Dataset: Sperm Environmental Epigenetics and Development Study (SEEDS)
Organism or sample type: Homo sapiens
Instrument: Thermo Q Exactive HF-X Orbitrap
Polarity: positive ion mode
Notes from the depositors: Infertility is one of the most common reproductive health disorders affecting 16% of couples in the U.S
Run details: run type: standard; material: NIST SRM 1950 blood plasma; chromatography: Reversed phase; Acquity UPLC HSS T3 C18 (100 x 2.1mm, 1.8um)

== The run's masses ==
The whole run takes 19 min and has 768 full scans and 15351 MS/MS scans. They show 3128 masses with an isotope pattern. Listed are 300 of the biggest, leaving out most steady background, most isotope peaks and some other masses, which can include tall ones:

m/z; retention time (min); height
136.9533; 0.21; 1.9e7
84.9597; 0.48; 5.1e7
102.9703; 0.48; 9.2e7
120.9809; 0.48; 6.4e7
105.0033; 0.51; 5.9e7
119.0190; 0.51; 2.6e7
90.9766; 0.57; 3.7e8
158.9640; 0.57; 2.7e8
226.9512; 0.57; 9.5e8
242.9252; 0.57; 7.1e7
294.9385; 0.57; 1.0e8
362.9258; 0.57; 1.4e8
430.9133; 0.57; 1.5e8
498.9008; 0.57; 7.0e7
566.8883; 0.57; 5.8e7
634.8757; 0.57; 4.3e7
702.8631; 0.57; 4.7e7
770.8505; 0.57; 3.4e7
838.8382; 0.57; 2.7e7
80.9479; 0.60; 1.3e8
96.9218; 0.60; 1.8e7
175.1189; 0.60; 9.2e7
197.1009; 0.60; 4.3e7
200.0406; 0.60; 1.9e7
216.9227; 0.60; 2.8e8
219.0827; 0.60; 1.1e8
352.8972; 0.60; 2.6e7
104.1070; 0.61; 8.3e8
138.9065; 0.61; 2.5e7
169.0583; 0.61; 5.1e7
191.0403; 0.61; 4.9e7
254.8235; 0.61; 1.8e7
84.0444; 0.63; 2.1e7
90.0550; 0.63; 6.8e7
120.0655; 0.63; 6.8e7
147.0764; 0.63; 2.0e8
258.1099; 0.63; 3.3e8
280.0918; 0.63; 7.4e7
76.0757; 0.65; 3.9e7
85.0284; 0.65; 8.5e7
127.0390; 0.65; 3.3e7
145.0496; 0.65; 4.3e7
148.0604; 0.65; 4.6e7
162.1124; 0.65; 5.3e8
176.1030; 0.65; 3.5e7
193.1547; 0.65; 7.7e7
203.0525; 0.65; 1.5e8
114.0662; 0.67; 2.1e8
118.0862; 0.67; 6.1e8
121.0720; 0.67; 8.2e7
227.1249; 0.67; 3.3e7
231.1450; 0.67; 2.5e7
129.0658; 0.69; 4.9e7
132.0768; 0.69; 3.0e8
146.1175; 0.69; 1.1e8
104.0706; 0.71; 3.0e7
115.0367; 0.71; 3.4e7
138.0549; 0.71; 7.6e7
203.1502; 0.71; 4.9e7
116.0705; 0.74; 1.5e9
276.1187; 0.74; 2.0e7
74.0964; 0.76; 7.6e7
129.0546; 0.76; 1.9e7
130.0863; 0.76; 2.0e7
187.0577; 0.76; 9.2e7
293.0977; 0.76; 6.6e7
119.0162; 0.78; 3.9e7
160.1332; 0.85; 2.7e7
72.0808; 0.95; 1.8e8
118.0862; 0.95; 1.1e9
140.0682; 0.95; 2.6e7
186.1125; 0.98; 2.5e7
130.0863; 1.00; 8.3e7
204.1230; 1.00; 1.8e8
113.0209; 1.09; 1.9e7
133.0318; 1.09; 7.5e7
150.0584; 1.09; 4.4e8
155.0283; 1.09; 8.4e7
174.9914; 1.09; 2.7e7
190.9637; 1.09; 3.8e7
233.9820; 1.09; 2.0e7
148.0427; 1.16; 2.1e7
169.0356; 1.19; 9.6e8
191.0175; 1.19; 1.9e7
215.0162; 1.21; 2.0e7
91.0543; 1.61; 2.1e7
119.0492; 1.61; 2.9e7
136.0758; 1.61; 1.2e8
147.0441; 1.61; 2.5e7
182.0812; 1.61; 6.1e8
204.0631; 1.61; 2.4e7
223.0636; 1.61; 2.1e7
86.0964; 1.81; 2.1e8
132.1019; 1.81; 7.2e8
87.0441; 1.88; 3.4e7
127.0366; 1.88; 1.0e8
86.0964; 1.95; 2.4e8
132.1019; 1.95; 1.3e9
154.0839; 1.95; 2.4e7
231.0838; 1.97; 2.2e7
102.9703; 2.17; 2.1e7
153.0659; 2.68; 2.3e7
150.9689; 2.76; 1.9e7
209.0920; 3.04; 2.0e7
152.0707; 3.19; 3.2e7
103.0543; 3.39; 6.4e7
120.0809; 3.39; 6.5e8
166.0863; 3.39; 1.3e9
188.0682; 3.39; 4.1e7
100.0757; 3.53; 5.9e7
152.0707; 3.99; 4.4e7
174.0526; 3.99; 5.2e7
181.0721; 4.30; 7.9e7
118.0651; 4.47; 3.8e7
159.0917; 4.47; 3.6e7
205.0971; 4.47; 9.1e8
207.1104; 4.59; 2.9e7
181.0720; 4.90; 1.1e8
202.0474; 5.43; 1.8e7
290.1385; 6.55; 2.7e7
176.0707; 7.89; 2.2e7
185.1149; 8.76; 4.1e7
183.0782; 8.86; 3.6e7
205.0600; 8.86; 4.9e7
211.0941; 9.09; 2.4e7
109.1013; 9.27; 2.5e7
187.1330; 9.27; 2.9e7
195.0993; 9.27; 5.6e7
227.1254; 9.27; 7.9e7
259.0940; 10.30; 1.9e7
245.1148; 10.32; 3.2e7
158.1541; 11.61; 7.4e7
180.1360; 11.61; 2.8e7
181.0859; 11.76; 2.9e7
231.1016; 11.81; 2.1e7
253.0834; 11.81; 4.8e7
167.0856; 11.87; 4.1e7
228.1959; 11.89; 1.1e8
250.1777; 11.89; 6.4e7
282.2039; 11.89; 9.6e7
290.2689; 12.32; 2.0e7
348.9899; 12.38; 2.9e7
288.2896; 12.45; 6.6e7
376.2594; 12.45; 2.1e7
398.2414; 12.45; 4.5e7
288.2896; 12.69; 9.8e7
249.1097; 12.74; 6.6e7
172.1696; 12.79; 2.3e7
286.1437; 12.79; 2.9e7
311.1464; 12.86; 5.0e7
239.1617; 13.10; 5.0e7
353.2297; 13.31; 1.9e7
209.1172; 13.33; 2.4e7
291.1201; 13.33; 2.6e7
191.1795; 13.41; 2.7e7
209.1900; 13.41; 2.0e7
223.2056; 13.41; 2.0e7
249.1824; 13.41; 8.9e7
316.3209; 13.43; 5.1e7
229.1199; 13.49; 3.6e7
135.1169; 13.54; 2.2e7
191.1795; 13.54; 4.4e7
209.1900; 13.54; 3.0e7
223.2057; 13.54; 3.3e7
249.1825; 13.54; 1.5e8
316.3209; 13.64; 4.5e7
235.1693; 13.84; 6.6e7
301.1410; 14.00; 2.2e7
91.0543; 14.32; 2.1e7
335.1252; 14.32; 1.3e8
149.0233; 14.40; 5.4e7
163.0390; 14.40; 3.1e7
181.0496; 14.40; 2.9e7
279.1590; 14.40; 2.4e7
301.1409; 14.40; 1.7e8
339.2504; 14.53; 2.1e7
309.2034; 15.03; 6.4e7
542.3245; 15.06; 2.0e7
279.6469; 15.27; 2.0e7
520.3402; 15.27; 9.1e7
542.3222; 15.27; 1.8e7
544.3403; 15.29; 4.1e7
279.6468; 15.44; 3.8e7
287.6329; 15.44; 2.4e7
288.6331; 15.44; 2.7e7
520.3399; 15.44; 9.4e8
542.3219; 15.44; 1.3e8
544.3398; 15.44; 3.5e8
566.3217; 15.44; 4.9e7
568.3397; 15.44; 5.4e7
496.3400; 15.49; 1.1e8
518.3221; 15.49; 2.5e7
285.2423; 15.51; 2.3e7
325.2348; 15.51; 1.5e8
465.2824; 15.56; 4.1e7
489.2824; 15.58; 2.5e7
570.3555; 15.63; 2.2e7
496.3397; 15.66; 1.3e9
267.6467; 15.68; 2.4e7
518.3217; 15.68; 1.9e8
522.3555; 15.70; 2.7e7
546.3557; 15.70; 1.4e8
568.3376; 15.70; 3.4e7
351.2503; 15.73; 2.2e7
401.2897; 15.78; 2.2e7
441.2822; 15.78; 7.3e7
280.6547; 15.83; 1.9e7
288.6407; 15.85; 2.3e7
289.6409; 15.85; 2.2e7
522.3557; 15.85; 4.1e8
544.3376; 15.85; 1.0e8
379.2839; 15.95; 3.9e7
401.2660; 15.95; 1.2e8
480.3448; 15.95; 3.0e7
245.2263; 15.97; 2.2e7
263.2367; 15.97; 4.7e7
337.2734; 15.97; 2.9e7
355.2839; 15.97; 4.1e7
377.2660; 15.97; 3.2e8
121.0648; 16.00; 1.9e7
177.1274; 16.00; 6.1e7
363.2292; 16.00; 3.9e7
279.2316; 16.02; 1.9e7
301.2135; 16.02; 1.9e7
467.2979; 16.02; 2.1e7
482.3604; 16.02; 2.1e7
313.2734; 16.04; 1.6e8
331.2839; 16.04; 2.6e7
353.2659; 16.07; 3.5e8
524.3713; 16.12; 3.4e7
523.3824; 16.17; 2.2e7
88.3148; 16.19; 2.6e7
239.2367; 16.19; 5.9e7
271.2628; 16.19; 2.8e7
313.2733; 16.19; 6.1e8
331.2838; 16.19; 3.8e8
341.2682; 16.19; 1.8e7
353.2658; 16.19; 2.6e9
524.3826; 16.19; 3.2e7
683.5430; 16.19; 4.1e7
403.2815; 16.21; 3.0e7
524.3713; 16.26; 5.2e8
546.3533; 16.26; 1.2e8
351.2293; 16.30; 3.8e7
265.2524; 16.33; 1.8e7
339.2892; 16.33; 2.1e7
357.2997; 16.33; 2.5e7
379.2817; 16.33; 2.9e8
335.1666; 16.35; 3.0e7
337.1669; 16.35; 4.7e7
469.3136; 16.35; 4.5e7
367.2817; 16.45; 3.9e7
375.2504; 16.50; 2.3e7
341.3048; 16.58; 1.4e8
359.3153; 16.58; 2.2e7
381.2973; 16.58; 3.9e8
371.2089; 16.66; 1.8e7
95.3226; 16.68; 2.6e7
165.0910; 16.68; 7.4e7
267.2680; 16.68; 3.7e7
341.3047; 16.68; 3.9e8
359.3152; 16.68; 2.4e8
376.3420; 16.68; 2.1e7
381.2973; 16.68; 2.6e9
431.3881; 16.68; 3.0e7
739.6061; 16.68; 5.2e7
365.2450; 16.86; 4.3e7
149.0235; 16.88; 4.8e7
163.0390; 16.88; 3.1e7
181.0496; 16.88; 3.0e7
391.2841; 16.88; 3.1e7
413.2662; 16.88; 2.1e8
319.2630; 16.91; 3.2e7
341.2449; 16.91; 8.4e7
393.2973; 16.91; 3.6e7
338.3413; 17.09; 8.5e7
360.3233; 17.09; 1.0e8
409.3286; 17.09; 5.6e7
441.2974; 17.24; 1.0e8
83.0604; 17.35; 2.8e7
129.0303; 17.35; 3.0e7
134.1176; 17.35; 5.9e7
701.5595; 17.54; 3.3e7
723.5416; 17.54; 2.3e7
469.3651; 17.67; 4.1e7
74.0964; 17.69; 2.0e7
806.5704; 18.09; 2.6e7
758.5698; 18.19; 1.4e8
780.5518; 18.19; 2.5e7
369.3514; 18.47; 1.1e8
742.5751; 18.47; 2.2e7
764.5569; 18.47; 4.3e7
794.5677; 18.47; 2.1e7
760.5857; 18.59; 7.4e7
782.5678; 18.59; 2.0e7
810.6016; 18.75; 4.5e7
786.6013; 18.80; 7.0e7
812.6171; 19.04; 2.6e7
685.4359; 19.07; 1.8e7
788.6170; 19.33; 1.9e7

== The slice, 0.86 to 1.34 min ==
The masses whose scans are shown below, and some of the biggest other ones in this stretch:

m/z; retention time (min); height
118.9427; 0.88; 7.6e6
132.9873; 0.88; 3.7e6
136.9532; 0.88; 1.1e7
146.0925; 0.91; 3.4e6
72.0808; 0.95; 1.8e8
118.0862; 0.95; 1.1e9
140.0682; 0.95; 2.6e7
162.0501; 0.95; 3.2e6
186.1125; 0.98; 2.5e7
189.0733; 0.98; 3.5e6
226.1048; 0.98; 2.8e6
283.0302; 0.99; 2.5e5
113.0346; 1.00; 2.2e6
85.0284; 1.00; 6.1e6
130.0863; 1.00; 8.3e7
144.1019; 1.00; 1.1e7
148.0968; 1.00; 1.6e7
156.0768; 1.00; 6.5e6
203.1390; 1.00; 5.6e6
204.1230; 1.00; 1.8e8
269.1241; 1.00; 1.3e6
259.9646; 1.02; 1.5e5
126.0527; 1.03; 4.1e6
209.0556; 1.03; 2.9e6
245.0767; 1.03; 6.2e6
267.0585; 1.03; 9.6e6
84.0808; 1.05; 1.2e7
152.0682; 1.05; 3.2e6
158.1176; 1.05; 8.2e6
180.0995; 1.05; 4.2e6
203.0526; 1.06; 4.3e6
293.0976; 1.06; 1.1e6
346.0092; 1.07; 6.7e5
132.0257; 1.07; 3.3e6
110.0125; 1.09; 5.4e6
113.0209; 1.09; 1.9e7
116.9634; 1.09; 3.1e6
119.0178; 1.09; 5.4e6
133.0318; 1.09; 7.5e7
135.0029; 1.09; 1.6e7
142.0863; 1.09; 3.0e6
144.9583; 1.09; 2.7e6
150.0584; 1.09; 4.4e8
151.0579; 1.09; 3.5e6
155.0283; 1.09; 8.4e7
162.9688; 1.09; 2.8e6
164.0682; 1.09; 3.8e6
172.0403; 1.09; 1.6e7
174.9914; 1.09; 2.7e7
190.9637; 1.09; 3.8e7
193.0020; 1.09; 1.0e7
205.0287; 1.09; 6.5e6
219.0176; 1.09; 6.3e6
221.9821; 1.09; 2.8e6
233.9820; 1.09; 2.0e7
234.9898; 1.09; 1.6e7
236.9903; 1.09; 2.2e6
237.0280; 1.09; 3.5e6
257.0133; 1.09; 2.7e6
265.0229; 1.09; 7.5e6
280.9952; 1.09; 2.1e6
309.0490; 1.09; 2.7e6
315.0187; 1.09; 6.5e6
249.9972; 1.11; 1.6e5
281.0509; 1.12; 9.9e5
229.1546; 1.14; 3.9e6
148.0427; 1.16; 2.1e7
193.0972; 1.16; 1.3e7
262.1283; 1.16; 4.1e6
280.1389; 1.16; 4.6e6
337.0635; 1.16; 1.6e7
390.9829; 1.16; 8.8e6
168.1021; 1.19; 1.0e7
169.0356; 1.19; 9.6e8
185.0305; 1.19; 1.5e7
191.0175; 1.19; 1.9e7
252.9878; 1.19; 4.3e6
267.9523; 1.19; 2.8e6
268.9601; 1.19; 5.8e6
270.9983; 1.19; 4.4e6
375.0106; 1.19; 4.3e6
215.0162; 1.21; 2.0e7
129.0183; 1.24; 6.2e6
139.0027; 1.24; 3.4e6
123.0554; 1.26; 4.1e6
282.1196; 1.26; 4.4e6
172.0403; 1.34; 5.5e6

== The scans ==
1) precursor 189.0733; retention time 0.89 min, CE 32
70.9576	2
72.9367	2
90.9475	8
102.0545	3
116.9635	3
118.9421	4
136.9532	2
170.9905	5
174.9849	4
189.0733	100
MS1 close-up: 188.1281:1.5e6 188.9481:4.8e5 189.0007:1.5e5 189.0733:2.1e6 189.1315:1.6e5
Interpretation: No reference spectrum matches. Formula: undetermined.

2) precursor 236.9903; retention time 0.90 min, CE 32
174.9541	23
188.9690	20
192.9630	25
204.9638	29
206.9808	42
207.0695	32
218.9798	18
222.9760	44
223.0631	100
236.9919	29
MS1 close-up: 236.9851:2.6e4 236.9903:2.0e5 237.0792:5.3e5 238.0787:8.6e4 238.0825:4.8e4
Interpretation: Reads as inorganic or metal-containing ion. Confidence 0.80. The spectrum may be mixed.

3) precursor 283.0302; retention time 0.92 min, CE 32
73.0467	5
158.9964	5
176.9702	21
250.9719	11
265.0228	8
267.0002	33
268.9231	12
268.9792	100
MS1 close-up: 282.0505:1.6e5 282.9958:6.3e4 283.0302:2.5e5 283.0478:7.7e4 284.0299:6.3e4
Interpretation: Reads as inorganic or metal-containing ion. Confidence 0.80. The spectrum may be mixed.

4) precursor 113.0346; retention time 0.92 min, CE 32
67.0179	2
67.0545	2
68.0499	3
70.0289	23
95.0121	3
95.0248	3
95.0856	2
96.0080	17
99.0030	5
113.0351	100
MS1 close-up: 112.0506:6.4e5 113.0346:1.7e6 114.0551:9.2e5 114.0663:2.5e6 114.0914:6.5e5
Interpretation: [M+H]+ of C4H4N2O2; best candidate, uncertain: Uracil, O=c1cc[nH]c(=O)[nH]1. Confidence 0.67. The spectrum may be mixed.
Chance of each structure for C4H4N2O2 [M+H]+:
  67% Uracil, O=c1cc[nH]c(=O)[nH]1
  33% none of these
Fragment ions:
  70.0289 C3H4NO+ (loss of HNCO)
  95.0248 C4H3N2O+ (loss of H2O)
  96.0080 C4H2NO2+ (loss of NH3)
  113.0351 C4H5N2O2+ (precursor)

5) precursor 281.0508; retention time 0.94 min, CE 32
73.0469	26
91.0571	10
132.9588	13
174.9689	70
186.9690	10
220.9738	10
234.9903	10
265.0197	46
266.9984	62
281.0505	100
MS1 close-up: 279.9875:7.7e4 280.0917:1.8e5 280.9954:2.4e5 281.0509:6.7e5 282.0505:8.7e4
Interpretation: Reads as siloxane background ion. Confidence 0.95.

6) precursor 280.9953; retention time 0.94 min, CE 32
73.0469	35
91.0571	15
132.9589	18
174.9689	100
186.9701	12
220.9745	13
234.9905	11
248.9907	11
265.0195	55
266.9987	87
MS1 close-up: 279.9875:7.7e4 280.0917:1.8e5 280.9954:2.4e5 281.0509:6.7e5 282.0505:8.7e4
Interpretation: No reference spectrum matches. Formula: undetermined. The spectrum may be mixed.

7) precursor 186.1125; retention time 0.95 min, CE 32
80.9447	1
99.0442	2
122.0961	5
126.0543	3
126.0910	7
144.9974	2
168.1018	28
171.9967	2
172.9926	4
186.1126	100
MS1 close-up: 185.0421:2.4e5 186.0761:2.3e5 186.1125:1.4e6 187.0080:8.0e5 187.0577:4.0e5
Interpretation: C9H16NO3+; most likely C9H15NO3 as [M+H]+. No structure assigned. Confidence 0.88.
Chance of each structure for C9H15NO3 [M+H]+:
  15% Ecgonine, CN1C2CCC1C(C(=O)O)C(O)C2
  7% CC1(O)CN2CCCC2C1C(=O)O
  3% Otonecine, CN1CC=C(CO)C(=O)C(O)CC1
  75% none of these
Fragment ions:
  99.0442 C5H7O2+ (loss of C4H9NO)
  122.0961 C8H12N+ (loss of CH2O2 + H2O)
  126.0543 C6H8NO2+ (loss of C3H8O)
  126.0910 C7H12NO+ (loss of C2H4O2)
  168.1018 C9H14NO2+ (loss of H2O)
  186.1126 C9H16NO3+ (precursor)

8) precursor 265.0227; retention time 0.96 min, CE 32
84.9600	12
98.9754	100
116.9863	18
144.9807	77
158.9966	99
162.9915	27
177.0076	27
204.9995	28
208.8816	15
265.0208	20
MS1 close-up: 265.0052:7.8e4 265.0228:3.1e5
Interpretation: Probably not a sample metabolite as such: calcium adduct ion, CaC7H13O8+. Confidence 0.92.

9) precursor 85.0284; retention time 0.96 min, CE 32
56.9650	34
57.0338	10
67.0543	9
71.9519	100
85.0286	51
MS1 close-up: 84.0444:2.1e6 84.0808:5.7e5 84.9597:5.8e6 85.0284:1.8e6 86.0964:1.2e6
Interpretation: Composition C4H5O2+; not identified further. This scan alone may not settle the call. The spectrum may be mixed.

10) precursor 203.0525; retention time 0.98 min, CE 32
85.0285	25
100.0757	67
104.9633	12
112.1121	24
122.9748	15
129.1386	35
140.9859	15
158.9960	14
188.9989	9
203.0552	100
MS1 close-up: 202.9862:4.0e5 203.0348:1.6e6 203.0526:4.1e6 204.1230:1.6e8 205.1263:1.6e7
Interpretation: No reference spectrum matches. Formula: undetermined.

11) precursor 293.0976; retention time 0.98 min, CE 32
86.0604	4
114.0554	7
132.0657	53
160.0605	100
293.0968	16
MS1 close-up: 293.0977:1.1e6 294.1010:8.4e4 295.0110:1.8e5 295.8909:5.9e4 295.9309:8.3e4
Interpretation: Putatively EDTA (C10H16N2O8, [M+H]+): O=C(O)CN(CCN(CC(=O)O)CC(=O)O)CC(=O)O Isomers are not excluded. Class: Organic acids and derivatives / Carboxylic acids and derivatives.
Fragment ions:
  86.0604 C4H8NO+
  114.0554 C5H8NO2+
  132.0657 C5H10NO3+
  160.0605 C6H10NO4+ (piece *CCN(CC(=O)O)CC(=O)O)
  293.0968 C10H17N2O8+ (precursor)

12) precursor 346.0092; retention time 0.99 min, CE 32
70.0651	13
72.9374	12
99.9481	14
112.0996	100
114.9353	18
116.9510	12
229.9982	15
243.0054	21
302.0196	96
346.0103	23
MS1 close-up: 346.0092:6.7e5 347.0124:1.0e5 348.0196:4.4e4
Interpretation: Probably not a sample metabolite as such: iron adduct ion, FeC10H14N2O8+. Confidence 0.72.

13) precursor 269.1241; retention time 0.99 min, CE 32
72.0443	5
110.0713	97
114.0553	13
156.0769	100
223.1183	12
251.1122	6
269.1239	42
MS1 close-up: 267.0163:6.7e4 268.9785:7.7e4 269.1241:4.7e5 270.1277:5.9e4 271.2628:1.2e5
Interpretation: N-Acetyl-L-carnosine, C11H16N4O4, [M+H]+, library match (level 2). SMILES CC(=O)NCCC(=O)NC(Cc1cnc[nH]1)C(=O)O Regioisomers cannot be ruled out by MS2. Compound class: Organic acids and derivatives / Peptidomimetics.
Fragment ions:
  72.0443 C3H6NO+
  110.0713 C5H8N3+ histidine immonium
  114.0553 C5H8NO2+ (piece *C(=O)CCNC(C)=O)
  156.0769 C6H10N3O2+ (piece *NC(Cc1cnc[nH]1)C(=O)O)
  223.1183 C10H15N4O2+ (loss of CH2O2)
  269.1239 C11H17N4O4+ (precursor)

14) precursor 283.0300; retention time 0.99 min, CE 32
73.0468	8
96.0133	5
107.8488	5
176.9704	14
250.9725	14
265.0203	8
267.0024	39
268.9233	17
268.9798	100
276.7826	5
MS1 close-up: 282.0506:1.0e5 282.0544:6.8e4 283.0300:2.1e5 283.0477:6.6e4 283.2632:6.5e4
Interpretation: Reads as inorganic or metal-containing ion. Confidence 0.80.

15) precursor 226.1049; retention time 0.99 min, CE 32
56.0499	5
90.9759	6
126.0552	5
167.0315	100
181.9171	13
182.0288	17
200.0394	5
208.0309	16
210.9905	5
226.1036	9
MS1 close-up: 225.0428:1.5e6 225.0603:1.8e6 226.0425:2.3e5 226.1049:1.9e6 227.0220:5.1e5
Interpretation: [M+Na]+ of C9H17NO4, probably Acetylcarnitine, CC(=O)OC(CC(=O)O)C[N+](C)(C)C. Confidence 0.75. Class: Carboxylic acids and derivatives. This ion alone may not settle the call.
Fragment ions:
  56.0499 C3H6N+
  126.0552 C6H8NO2+
  167.0315 C6H8NaO4+ (loss of C3H9N)
  226.1036 C9H17NNaO4+ (precursor)

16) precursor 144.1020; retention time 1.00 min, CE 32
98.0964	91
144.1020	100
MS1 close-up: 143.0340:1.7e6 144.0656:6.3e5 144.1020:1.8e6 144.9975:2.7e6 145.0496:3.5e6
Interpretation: Composition C7H14NO2+; not identified further. Confidence 1.00.
Fragment ions:
  98.0964 C6H12N+ (loss of CH2O2)
  144.1020 C7H14NO2+ (precursor)

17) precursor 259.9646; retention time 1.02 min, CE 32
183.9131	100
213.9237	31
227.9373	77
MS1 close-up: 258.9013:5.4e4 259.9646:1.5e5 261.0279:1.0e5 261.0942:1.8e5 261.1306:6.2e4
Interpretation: Reads as inorganic or metal-containing ion. Confidence 0.80.

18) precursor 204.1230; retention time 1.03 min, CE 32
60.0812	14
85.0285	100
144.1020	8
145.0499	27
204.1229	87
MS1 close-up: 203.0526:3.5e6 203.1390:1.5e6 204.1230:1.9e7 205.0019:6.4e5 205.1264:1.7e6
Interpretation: Elutes with scan 15, and the two masses fit one molecule, C9H17NO4, as [M+Na]+ there and [M+H]+ here. So this ion is probably C9H18NO4+.
Fragment ions:
  60.0812 C3H10N+
  85.0285 C4H5O2+
  144.1020 C7H14NO2+ (loss of C2H4O2)
  145.0499 C6H9O4+ (loss of C3H9N)
  204.1229 C9H18NO4+ (precursor)

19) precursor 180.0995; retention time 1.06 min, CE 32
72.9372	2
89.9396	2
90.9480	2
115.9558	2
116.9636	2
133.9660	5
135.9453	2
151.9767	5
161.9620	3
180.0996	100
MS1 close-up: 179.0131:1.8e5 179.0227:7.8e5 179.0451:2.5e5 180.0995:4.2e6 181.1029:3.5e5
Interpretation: Composition C8H15NNaO2+; not identified further. This ion alone may not settle the call.

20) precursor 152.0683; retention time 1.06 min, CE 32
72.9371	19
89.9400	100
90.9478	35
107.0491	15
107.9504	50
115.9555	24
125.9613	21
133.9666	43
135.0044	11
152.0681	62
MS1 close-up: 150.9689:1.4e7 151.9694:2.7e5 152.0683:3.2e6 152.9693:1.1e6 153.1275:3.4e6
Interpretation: Ion formula probably C6H11NNaO2+. This ion alone may not settle the call. Much of the strong signal is not assigned to this ion.

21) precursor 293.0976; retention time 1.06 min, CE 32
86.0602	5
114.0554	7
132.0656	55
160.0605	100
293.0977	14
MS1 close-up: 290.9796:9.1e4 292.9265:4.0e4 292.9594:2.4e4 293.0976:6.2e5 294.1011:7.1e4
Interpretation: [M+H]+, C10H16N2O8, O=C(O)CN(CCN(CC(=O)O)CC(=O)O)CC(=O)O, EDTA [level 2]. Belongs to Carboxylic acids and derivatives.
Fragment ions:
  86.0602 C4H8NO+
  114.0554 C5H8NO2+
  132.0656 C5H10NO3+
  160.0605 C6H10NO4+ (piece *CCN(CC(=O)O)CC(=O)O)
  293.0977 C10H17N2O8+ (precursor)

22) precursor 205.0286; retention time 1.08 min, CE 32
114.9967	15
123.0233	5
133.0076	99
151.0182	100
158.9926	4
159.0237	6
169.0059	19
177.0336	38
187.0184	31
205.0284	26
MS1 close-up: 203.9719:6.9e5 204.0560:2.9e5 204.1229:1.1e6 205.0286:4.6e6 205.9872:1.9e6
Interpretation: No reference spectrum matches. Formula: undetermined. Mass differences fit H2O to 187.0184, CO to 177.0336.

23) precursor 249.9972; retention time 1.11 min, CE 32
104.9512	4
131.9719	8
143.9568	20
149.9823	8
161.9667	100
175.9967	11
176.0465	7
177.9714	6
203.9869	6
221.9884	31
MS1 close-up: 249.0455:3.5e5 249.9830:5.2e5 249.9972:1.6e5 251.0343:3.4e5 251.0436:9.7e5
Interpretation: Reads as inorganic or metal-containing ion. Confidence 0.65. The spectrum may be mixed.

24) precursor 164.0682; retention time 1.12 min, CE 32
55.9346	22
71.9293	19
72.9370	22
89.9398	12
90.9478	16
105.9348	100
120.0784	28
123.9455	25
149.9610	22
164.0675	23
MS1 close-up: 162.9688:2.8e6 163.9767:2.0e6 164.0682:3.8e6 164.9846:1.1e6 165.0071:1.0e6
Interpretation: Composition C7H11NNaO2+; not identified further. This ion alone may not settle the call. Much of the strong signal is not assigned to this ion.

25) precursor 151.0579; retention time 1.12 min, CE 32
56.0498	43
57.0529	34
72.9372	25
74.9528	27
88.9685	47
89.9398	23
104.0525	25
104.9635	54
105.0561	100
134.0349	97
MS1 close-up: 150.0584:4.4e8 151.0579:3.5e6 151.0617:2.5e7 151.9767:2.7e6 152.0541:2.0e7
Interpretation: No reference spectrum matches. Formula: undetermined. By mass alone: 56.0498 C3H6N+. The spectrum may be mixed.

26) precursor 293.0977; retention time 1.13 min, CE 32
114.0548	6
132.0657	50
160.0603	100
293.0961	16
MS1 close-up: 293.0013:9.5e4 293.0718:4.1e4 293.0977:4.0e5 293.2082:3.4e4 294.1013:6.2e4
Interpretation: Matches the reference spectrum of EDTA. Formula C10H16N2O8, ion [M+H]+, structure O=C(O)CN(CCN(CC(=O)O)CC(=O)O)CC(=O)O. A positional isomer or stereoisomer could give the same spectrum. Belongs to Carboxylic acids and derivatives.
Fragment ions:
  114.0548 C5H8NO2+
  132.0657 C5H10NO3+
  160.0603 C6H10NO4+ (piece *CCN(CC(=O)O)CC(=O)O)
  293.0961 C10H17N2O8+ (precursor)

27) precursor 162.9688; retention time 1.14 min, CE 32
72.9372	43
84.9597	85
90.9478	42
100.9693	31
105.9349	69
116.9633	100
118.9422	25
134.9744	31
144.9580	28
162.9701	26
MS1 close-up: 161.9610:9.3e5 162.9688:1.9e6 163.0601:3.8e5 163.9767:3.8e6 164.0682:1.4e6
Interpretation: Reads as inorganic or metal-containing ion. Confidence 0.65.

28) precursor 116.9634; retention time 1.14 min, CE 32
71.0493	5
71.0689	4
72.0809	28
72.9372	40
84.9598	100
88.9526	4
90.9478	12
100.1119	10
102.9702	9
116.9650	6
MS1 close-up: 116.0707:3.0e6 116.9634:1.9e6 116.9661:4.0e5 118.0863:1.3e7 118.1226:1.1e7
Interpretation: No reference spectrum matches. Formula: undetermined. The spectrum may be mixed.

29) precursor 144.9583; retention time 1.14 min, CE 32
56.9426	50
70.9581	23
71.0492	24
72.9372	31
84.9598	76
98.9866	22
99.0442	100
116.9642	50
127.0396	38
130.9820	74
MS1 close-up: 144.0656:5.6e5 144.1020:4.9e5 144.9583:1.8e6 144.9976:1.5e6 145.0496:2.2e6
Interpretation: Reads as inorganic or metal-containing ion. Confidence 0.80. The spectrum may be mixed.

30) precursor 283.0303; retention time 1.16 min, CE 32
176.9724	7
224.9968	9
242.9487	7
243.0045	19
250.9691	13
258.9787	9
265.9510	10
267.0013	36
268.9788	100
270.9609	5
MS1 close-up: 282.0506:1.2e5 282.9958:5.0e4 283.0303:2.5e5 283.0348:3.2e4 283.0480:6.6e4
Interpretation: Reads as inorganic or metal-containing ion. Confidence 0.80.

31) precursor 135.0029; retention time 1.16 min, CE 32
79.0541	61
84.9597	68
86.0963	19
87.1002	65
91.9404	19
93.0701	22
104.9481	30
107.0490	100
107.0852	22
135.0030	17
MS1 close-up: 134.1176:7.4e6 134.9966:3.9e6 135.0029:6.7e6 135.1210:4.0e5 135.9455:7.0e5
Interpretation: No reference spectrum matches. Formula: undetermined.

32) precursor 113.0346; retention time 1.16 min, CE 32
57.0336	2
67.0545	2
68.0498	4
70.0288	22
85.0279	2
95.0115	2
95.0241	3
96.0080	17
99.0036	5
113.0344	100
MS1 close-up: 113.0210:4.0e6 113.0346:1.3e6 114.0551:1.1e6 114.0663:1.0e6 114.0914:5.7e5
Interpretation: [M+H]+ of C4H4N2O2; best candidate, uncertain: Uracil, O=c1cc[nH]c(=O)[nH]1. Confidence 0.67. The spectrum may be mixed.
Chance of each structure for C4H4N2O2 [M+H]+:
  67% Uracil, O=c1cc[nH]c(=O)[nH]1
  33% none of these
Fragment ions:
  57.0336 C3H5O+ (loss of CN2O)
  70.0288 C3H4NO+ (loss of HNCO)
  95.0241 C4H3N2O+ (loss of H2O)
  96.0080 C4H2NO2+ (loss of NH3)
  113.0344 C4H5N2O2+ (precursor)

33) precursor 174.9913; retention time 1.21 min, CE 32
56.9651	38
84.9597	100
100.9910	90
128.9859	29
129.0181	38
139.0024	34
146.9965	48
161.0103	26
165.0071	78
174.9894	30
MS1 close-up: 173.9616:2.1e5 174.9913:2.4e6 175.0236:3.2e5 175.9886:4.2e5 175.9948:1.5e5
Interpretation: Probably not a sample metabolite as such: calcium adduct ion, CaC5H6NO2Na+. Confidence 0.59.

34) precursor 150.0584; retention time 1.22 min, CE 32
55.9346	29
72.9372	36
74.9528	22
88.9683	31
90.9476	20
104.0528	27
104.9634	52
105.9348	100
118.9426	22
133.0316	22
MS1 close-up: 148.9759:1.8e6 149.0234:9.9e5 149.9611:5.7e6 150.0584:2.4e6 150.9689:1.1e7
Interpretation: Composition C5H12NO2S+; not identified further. Much of the strong signal is not assigned to this ion. The spectrum may be mixed.

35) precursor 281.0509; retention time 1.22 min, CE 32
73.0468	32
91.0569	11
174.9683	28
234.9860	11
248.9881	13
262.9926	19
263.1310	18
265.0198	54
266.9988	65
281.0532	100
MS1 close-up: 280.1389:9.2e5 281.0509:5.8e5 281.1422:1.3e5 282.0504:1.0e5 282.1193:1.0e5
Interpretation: Reads as siloxane background ion. Confidence 0.95.

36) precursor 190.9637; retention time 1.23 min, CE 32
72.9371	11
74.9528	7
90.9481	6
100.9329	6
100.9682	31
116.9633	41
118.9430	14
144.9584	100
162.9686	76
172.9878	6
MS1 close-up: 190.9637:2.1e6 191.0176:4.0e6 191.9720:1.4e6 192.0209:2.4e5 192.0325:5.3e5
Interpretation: Reads as inorganic or metal-containing ion. Confidence 0.80. The spectrum may be mixed.

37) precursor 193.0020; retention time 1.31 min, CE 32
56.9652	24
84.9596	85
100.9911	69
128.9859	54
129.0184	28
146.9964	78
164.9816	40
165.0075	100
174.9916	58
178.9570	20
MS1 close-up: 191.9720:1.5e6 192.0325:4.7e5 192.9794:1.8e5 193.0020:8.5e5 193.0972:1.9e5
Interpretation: Probably not a sample metabolite as such: calcium adduct ion, CaC4H9O6+. Confidence 0.97. The spectrum may be mixed.

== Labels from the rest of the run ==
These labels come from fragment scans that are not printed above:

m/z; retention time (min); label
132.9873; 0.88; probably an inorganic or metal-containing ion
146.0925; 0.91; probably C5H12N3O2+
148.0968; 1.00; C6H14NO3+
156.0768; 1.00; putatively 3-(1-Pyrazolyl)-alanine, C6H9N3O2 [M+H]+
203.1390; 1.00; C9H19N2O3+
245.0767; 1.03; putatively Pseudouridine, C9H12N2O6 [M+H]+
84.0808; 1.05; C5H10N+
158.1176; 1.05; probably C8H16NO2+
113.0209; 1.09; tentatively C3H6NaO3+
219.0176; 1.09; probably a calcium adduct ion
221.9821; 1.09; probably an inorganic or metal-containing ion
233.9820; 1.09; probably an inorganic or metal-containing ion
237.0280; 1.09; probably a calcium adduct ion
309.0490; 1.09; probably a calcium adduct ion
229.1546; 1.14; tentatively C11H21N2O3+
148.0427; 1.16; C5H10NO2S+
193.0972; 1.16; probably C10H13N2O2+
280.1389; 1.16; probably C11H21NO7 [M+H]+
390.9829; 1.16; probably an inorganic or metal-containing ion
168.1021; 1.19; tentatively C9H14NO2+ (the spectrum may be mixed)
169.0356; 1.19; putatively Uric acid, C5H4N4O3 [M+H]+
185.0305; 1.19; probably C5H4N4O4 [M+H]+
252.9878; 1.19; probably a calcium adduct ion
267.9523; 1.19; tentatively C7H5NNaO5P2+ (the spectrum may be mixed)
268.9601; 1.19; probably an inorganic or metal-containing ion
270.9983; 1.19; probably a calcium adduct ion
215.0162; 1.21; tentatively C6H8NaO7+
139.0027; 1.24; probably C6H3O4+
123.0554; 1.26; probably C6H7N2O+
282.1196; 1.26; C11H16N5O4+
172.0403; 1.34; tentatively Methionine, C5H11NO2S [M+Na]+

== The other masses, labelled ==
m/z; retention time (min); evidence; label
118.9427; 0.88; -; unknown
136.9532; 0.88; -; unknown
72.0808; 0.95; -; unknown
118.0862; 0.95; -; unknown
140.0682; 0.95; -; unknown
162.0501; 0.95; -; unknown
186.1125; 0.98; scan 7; probably C9H15NO3 [M+H]+
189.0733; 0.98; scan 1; unknown
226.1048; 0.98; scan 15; likely Acetylcarnitine, C9H17NO4 [M+Na]+
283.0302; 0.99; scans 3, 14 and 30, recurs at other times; probably an inorganic or metal-containing ion (perhaps background, or a peak's tail)
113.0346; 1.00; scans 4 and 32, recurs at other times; tentatively Uracil, C4H4N2O2 [M+H]+ (the spectrum may be mixed) (perhaps background, or a peak's tail)
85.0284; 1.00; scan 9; probably C4H5O2+ (the spectrum may be mixed)
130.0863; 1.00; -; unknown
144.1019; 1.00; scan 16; C7H14NO2+
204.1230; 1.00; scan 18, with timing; probably [M+H]+ of the molecule that gives 226.1048 (likely Acetylcarnitine)
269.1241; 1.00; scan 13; putatively N-Acetyl-L-carnosine, C11H16N4O4 [M+H]+
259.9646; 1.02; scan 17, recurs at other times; probably an inorganic or metal-containing ion (perhaps background, or a peak's tail)
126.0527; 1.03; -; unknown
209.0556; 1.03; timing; probably [M+H-2H2O]+ of the molecule that gives 245.0767 (putatively Pseudouridine)
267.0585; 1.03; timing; probably [M+Na]+ of the molecule that gives 245.0767 (putatively Pseudouridine)
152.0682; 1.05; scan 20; tentatively C6H11NNaO2+ (the spectrum may be mixed)
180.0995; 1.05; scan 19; probably C8H15NNaO2+
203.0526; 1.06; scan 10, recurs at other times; unknown (perhaps background, or a peak's tail)
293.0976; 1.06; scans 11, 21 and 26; putatively EDTA, C10H16N2O8 [M+H]+, usually a lab contaminant
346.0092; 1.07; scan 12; probably an iron adduct ion
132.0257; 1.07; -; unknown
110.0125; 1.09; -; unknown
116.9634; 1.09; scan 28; unknown
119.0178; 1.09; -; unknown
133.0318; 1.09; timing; probably [M+H-NH3]+ of the molecule that gives 150.0584 (C5H11NO2S)
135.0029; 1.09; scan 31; unknown
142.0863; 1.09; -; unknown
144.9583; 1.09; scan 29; probably an inorganic or metal-containing ion
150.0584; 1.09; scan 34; probably C5H12NO2S+ (the spectrum may be mixed), which with 172.0403 and 133.0318 fits [M+H]+ of C5H11NO2S
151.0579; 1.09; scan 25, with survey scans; probably an isotope peak of 150.0584
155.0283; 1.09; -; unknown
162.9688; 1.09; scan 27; probably an inorganic or metal-containing ion
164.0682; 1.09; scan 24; probably C7H11NNaO2+ (the spectrum may be mixed)
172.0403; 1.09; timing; probably [M+Na]+ of the molecule that gives 150.0584 (C5H11NO2S)
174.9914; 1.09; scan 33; probably a calcium adduct ion
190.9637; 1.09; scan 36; probably an inorganic or metal-containing ion
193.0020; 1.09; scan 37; probably a calcium adduct ion
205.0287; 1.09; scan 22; unknown
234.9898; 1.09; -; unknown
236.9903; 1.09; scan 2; probably an inorganic or metal-containing ion
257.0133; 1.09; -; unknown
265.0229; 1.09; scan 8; probably a calcium adduct ion
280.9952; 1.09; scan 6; unknown
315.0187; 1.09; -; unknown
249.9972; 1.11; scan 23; probably an inorganic or metal-containing ion
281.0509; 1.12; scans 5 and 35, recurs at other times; probably a siloxane background ion (perhaps background, or a peak's tail)
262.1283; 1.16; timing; probably [M+H-H2O]+ of the molecule that gives 280.1389 (C11H21NO7)
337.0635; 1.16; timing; probably [2M+H]+ of the molecule that gives 169.0356 (putatively Uric acid)
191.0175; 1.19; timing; probably [M+Na]+ of the molecule that gives 169.0356 (putatively Uric acid)
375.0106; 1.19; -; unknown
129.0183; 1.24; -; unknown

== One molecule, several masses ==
- At 0.98 min, 2 masses probably come from one molecule, likely Acetylcarnitine (C9H17NO4): 226.1048 [M+Na]+ and 204.1230 [M+H]+.
- At 1.03 min, 3 masses probably come from one molecule, putatively Pseudouridine (C9H12N2O6): 245.0767 [M+H]+, 267.0585 [M+Na]+ and 209.0556 [M+H-2H2O]+.
- At 1.09 min, 3 masses probably come from one molecule, C5H11NO2S: 150.0584 [M+H]+, 172.0403 [M+Na]+ and 133.0318 [M+H-NH3]+.
- At 1.16 min, 2 masses probably come from one molecule, C11H21NO7: 280.1389 [M+H]+ and 262.1283 [M+H-H2O]+.
- At 1.19 min, 3 masses probably come from one molecule, putatively Uric acid (C5H4N4O3): 169.0356 [M+H]+, 191.0175 [M+Na]+ and 337.0635 [2M+H]+.